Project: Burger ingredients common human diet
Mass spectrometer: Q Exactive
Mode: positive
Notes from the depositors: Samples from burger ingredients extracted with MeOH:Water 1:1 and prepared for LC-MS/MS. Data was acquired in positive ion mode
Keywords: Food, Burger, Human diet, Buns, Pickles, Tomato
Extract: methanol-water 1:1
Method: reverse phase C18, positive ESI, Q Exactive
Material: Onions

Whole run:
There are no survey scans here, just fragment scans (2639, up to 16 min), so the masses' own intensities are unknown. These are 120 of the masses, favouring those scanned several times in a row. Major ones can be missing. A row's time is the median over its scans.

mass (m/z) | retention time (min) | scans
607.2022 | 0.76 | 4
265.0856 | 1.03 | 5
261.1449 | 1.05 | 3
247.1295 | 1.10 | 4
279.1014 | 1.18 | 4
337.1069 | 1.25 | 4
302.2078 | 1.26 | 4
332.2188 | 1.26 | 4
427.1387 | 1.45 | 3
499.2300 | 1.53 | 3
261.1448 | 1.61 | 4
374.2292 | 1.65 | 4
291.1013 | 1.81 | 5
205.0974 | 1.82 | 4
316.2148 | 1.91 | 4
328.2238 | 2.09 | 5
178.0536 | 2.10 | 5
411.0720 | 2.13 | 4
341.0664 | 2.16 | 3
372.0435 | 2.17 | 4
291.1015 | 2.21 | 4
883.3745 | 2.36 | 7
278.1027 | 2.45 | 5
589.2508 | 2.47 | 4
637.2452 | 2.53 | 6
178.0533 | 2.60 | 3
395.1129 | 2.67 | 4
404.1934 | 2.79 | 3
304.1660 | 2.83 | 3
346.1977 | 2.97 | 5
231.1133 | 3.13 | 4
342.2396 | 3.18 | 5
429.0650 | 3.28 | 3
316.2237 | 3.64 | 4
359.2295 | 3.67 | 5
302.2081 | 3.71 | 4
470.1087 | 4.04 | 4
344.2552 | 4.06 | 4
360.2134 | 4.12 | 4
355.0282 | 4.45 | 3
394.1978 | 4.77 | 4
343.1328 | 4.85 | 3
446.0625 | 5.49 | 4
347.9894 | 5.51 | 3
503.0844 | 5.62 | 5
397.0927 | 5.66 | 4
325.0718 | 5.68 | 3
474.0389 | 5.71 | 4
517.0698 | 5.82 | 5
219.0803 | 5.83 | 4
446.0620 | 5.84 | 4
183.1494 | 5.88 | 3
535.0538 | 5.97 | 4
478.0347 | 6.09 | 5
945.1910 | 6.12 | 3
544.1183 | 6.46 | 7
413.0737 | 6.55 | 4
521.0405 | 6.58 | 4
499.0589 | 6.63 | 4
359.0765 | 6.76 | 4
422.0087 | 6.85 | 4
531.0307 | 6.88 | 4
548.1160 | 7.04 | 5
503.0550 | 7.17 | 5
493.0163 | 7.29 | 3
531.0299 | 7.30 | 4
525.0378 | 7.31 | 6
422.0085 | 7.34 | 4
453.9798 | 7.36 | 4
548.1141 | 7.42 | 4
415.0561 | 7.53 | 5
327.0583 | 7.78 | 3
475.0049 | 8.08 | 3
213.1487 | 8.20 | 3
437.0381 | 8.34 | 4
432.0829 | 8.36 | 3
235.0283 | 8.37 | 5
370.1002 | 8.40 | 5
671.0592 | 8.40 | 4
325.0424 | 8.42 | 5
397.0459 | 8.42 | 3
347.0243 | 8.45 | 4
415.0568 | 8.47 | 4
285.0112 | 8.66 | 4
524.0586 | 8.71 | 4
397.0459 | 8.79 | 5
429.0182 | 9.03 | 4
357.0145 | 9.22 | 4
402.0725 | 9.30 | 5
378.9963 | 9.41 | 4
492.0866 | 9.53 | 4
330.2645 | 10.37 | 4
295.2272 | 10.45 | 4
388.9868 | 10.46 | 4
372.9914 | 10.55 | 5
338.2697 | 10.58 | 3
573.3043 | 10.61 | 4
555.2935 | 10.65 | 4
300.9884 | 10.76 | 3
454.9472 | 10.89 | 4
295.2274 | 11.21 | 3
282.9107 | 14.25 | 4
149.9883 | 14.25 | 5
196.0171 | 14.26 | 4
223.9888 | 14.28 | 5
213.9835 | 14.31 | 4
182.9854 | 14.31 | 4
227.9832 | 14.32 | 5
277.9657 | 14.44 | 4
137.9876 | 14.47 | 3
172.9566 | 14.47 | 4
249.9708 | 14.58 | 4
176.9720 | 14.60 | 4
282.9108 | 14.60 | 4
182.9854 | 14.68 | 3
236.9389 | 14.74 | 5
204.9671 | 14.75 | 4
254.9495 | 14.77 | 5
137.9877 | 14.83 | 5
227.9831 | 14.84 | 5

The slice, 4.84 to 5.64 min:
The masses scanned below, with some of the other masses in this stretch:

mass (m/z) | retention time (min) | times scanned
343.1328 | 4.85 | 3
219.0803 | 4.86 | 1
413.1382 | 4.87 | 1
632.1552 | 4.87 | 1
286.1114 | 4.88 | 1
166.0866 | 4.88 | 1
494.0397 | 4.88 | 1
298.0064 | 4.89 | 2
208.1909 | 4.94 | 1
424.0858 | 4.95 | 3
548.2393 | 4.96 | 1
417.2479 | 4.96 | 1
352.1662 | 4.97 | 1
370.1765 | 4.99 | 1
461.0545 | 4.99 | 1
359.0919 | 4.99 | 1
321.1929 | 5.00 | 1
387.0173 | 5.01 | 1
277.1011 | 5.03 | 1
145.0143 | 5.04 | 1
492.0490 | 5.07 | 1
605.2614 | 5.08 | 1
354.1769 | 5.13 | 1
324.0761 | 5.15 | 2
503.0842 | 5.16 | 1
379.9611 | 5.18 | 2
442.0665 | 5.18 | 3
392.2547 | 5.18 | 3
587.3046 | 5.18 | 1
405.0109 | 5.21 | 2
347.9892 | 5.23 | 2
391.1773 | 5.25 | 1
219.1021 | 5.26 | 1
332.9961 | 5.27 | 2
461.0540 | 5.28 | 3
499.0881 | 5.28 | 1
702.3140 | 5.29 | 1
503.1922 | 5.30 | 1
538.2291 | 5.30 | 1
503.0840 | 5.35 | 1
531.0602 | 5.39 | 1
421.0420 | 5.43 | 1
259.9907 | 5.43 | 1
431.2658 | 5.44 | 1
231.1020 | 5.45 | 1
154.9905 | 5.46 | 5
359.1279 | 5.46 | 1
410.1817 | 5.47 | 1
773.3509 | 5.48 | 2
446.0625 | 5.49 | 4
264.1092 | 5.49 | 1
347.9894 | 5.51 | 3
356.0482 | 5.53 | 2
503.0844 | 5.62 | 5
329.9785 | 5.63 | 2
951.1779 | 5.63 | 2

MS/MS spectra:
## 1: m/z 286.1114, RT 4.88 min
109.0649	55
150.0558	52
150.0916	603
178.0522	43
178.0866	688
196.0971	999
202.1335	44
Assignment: Tentative composition C13H20NO4S+. This scan alone may not settle the call.
Annotated peaks:
- m/z 109.0649 C7H9O+
- m/z 150.0558 C8H8NO2+
- m/z 150.0916 C9H12NO+
- m/z 178.0866 C10H12NO2+
- m/z 196.0971 C10H14NO3+

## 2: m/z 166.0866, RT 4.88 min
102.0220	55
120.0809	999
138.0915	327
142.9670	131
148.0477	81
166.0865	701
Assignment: [M+H]+ of C9H11NO2, probably Phenylalanine, NC(Cc1ccccc1)C(=O)O.
Chance of each structure for C9H11NO2 [M+H]+:
- Phenylalanine, NC(Cc1ccccc1)C(=O)O: 0.85
- none of these: 0.15
Annotated peaks:
- m/z 120.0809 C8H10N+ phenylalanine immonium
- m/z 138.0915 C8H12NO+
- m/z 166.0865 C9H12NO2+ precursor

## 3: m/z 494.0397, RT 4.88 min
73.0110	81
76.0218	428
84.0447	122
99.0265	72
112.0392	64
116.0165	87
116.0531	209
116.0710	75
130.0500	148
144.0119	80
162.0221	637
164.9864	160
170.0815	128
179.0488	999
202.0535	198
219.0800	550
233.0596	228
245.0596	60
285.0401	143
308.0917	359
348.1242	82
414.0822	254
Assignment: Losses from the precursor: SO3 to 414.0822. Small ions: 170.0815 C8H12NO3+, 130.0500 C5H8NO3+, 116.0710 C5H10NO2+, 112.0392 C5H6NO2+, 84.0447 C4H6NO+.

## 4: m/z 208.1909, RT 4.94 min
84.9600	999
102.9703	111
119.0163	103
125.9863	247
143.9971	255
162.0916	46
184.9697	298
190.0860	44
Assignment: Likely inorganic or metal-containing ion. This scan alone may not settle the call.

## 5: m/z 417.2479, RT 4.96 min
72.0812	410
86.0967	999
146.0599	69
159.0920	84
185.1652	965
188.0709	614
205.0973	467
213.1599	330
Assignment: Small ions: 159.0920 C10H11N2+, 146.0599 C9H8NO+, 86.0967 C5H12N+, 72.0812 C4H10N+.

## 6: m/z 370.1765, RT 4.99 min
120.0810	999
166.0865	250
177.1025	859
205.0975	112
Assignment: [M+H]+ of C20H23N3O4; probably Phe-Gly-Phe, NC(Cc1ccccc1)C(=O)NCC(=O)NC(Cc1ccccc1)C(=O)O or a near isomer.
Annotated peaks:
- m/z 120.0810 C8H10N+
- m/z 166.0865 C9H12NO2+
- m/z 177.1025 C10H13N2O+
- m/z 205.0975 C11H13N2O2+

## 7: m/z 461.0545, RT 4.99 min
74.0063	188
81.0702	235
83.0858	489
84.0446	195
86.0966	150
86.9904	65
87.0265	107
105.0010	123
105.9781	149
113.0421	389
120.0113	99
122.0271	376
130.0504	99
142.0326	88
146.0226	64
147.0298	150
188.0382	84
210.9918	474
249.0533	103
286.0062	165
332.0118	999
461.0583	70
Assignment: Losses from the precursor: C5H7NO3 to 332.0118. Small ions: 130.0504 C5H8NO3+, 86.0966 C5H12N+, 84.0446 C4H6NO+, 83.0858 C6H11+, 81.0702 C6H9+.

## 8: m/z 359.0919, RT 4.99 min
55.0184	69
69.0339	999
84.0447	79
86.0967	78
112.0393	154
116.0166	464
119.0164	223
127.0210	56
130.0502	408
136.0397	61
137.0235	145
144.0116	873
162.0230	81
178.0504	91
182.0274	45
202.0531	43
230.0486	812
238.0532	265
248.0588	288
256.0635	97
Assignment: Candidate ion formulas, none certain: C14H19N2O7S+ 0.21. Losses from the precursor: C5H7NO3 to 230.0486. Small ions: 130.0502 C5H8NO3+, 112.0393 C5H6NO2+, 86.0967 C5H12N+, 84.0447 C4H6NO+, 69.0339 C4H5O+.

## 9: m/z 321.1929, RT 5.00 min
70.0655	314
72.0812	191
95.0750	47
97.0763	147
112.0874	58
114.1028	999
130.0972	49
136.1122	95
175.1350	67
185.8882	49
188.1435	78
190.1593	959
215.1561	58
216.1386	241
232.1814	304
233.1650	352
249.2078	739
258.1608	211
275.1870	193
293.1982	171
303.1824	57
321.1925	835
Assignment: Tentative composition C16H25N4O3+.
Annotated peaks:
- m/z 70.0655 C4H8N+
- m/z 72.0812 C4H10N+
- m/z 97.0763 C5H9N2+
- m/z 112.0874 C5H10N3+
- m/z 114.1028 C5H12N3+
- m/z 130.0972 C5H12N3O+
- m/z 136.1122 C9H14N+
- m/z 188.1435 C13H18N+
- m/z 190.1593 C13H20N+
- m/z 216.1386 C14H18NO+
- m/z 232.1814 C14H22N3+
- m/z 233.1650 C14H21N2O+
- m/z 249.2078 C14H25N4+
- m/z 258.1608 C15H20N3O+
- m/z 275.1870 C15H23N4O+
- m/z 293.1982 C15H25N4O2+
- m/z 303.1824 C16H23N4O2+
- m/z 321.1925 C16H25N4O3+ precursor

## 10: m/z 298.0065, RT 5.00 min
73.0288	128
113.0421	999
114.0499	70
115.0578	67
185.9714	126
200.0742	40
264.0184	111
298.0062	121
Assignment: Losses from the precursor: H2S to 264.0184. Small ions: 73.0288 C3H5O2+.

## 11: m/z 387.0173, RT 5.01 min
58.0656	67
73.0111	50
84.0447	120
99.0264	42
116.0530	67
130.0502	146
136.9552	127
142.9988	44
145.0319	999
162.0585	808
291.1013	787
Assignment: Small ions: 130.0502 C5H8NO3+, 84.0447 C4H6NO+, 58.0656 C3H8N+.

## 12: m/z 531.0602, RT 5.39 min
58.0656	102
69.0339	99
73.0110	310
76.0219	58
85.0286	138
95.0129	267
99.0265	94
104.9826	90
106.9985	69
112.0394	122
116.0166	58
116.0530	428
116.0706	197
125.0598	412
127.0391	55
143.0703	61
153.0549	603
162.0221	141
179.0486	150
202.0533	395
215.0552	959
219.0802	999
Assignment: Small ions: 153.0549 C8H9O3+, 143.0703 C7H11O3+, 127.0391 C6H7O3+, 125.0598 C7H9O2+, 116.0706 C5H10NO2+, 112.0394 C5H6NO2+, 95.0129 C5H3O2+, 85.0286 C4H5O2+, 69.0339 C4H5O+, 58.0656 C3H8N+.

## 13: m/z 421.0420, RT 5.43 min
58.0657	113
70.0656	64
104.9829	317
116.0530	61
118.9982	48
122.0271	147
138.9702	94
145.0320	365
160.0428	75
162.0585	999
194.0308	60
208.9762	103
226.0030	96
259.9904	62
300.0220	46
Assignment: Small ions: 70.0656 C4H8N+, 58.0657 C3H8N+.

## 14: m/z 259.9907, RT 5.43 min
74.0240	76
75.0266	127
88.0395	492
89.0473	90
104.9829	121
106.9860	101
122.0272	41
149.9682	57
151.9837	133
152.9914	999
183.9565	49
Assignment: No annotation.

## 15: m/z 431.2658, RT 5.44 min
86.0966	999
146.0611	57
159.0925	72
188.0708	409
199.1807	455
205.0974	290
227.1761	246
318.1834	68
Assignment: Ion C23H35N4O4+, likely [M+H]+ of C23H34N4O4; structure open. Likely class: Polypeptides.
Chance of each structure for C23H34N4O4 [M+H]+:
- CC(C)CC(N)C(=O)NC(CC(C)C)C(=O)NC(Cc1c[nH]c2ccccc12)C(=O)O: 0.17
- CCC(C)C(N)C(=O)NC(CC(C)C)C(=O)NC(Cc1c[nH]c2ccccc12)C(=O)O: 0.12
- CCC(C)C(NC(=O)C(N)CC(C)C)C(=O)NC(Cc1c[nH]c2ccccc12)C(=O)O: 0.10
- CCC(C)C(N)C(=O)NC(C(=O)NC(Cc1c[nH]c2ccccc12)C(=O)O)C(C)CC: 0.08
- none of these: 0.53
Annotated peaks:
- m/z 86.0966 C5H12N+
- m/z 146.0611 C9H8NO+
- m/z 159.0925 C10H11N2+
- m/z 188.0708 C11H10NO2+
- m/z 199.1807 C11H23N2O+
- m/z 205.0974 C11H13N2O2+
- m/z 227.1761 C12H23N2O2+

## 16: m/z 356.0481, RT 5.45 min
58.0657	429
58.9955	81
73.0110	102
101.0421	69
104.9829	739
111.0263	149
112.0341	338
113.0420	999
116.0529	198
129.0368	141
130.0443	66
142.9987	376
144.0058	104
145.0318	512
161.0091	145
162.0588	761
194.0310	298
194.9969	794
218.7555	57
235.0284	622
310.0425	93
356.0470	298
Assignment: Small ions: 58.0657 C3H8N+.

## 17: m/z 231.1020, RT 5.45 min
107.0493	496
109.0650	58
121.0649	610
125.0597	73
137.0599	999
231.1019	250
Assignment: Ion formula C14H15O3+; adduct and structure open.
Annotated peaks:
- m/z 107.0493 C7H7O+
- m/z 109.0650 C7H9O+
- m/z 121.0649 C8H9O+
- m/z 125.0597 C7H9O2+
- m/z 137.0599 C8H9O2+
- m/z 231.1019 C14H15O3+ precursor

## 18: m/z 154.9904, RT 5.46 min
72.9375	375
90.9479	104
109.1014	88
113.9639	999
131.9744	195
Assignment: Likely inorganic or metal-containing ion.

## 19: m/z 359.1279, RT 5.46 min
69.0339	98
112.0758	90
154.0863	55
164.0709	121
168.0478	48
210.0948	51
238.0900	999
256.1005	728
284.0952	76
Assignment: Ion C15H23N2O6S+, likely [M+H]+ of C15H22N2O6S; structure open. Likely class: Carboxylic acids and derivatives.
Annotated peaks:
- m/z 69.0339 C4H5O+
- m/z 112.0758 C6H10NO+
- m/z 154.0863 C8H12NO2+
- m/z 164.0709 C9H10NO2+
- m/z 168.0478 C8H10NOS+
- m/z 210.0948 C11H16NOS+
- m/z 238.0900 C12H16NO2S+
- m/z 256.1005 C12H18NO3S+
- m/z 284.0952 C13H18NO4S+

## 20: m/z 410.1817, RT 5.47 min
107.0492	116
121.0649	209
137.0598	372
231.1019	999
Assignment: [M+NH4]+ of C20H24O8; a weak lead is Dihydroresveratrol 3-O-glucoside, OCC1OC(Oc2cc(O)cc(CCc3ccc(O)cc3)c2)C(O)C(O)C1O or something close to it.
Chance of each structure for C20H24O8 [M+NH4]+:
- Dihydroresveratrol 3-O-glucoside, OCC1OC(Oc2cc(O)cc(CCc3ccc(O)cc3)c2)C(O)C(O)C1O: 0.27
- OCC1OC(Oc2ccc(CCc3cc(O)cc(O)c3)cc2)C(O)C(O)C1O: 0.05
- none of these: 0.68
Annotated peaks:
- m/z 107.0492 C7H7O+
- m/z 121.0649 C8H9O+
- m/z 137.0598 C8H9O2+
- m/z 231.1019 C14H15O3+

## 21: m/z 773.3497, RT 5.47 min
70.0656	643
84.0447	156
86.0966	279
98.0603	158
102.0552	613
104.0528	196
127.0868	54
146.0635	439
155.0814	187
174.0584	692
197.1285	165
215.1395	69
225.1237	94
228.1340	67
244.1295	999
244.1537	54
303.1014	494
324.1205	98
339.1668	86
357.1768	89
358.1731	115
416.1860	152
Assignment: Small ions: 155.0814 C7H11N2O2+, 127.0868 C6H11N2O+, 102.0552 C4H8NO2+, 98.0603 C5H8NO+, 86.0966 C5H12N+, 84.0447 C4H6NO+, 70.0656 C4H8N+.

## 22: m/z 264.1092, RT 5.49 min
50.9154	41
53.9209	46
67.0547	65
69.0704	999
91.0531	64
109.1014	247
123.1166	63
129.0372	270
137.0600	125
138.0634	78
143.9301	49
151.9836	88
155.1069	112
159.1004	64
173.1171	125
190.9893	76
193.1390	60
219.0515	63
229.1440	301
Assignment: Small ions: 173.1171 C9H17O3+, 155.1069 C9H15O2+, 109.1014 C8H13+, 69.0704 C5H9+, 67.0547 C5H7+.

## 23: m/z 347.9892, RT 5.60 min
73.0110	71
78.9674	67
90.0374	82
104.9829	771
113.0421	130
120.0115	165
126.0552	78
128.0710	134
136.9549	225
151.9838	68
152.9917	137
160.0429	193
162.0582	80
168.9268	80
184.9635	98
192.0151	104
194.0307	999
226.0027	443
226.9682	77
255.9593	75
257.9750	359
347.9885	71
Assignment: Small ions: 128.0710 C6H10NO2+, 126.0552 C6H8NO2+.

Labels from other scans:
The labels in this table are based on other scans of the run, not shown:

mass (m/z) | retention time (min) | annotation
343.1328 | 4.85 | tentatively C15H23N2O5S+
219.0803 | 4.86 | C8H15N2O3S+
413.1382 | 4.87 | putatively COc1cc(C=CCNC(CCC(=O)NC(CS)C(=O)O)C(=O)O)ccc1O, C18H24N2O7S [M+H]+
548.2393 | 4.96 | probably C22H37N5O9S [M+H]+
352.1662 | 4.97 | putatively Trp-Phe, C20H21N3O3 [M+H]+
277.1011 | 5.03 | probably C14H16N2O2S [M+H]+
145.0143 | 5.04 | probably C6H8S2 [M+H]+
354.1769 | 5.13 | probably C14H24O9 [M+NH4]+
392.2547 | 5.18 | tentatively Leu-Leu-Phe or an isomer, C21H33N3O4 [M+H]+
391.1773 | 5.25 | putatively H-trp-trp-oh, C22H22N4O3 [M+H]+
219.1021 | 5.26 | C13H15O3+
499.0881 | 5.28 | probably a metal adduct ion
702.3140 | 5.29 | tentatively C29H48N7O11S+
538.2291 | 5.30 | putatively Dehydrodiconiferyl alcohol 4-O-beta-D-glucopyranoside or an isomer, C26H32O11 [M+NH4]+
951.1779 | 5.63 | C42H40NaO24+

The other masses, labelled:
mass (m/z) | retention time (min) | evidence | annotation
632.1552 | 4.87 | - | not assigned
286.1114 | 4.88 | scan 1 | tentatively C13H20NO4S+
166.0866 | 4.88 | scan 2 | likely Phenylalanine, C9H11NO2 [M+H]+
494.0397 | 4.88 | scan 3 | not assigned
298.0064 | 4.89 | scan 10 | not assigned
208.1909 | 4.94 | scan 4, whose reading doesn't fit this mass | not assigned
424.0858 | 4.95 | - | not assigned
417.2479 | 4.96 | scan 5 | not assigned
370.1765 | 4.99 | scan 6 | likely Phe-Gly-Phe or an isomer, C20H23N3O4 [M+H]+
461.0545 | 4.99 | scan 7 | not assigned
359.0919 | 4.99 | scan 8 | not assigned
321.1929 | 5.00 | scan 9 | tentatively C16H25N4O3+
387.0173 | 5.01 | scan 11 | not assigned
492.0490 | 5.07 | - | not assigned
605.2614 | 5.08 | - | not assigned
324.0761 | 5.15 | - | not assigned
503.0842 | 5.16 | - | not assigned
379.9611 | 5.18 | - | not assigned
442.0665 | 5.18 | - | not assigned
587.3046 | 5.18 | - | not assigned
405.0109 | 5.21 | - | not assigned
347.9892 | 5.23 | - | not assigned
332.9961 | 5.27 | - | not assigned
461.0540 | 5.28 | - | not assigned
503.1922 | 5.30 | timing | probably [M+H-H2O]+ of the molecule that gives 538.2291 (C26H32O11)
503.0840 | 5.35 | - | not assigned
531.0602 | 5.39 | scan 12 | not assigned
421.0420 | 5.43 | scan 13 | not assigned
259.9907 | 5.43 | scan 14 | not assigned
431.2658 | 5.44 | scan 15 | probably C23H34N4O4 [M+H]+
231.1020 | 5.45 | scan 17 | C14H15O3+
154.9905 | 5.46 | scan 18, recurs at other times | probably an inorganic or metal-containing ion (perhaps background, or a peak's tail)
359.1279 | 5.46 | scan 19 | probably C15H22N2O6S [M+H]+
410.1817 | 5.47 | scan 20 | tentatively Dihydroresveratrol 3-O-glucoside or an isomer, C20H24O8 [M+NH4]+
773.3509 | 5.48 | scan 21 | not assigned
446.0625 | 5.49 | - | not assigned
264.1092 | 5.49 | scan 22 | not assigned
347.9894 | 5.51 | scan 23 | not assigned
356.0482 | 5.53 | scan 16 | not assigned
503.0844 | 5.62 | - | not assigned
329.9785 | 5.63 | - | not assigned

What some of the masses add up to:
- At 5.30 min, 2 masses probably come from one molecule, putatively Dehydrodiconiferyl alcohol 4-O-beta-D-glucopyranoside or an isomer (C26H32O11): 538.2291 [M+NH4]+ and 503.1922 [M+H-H2O]+.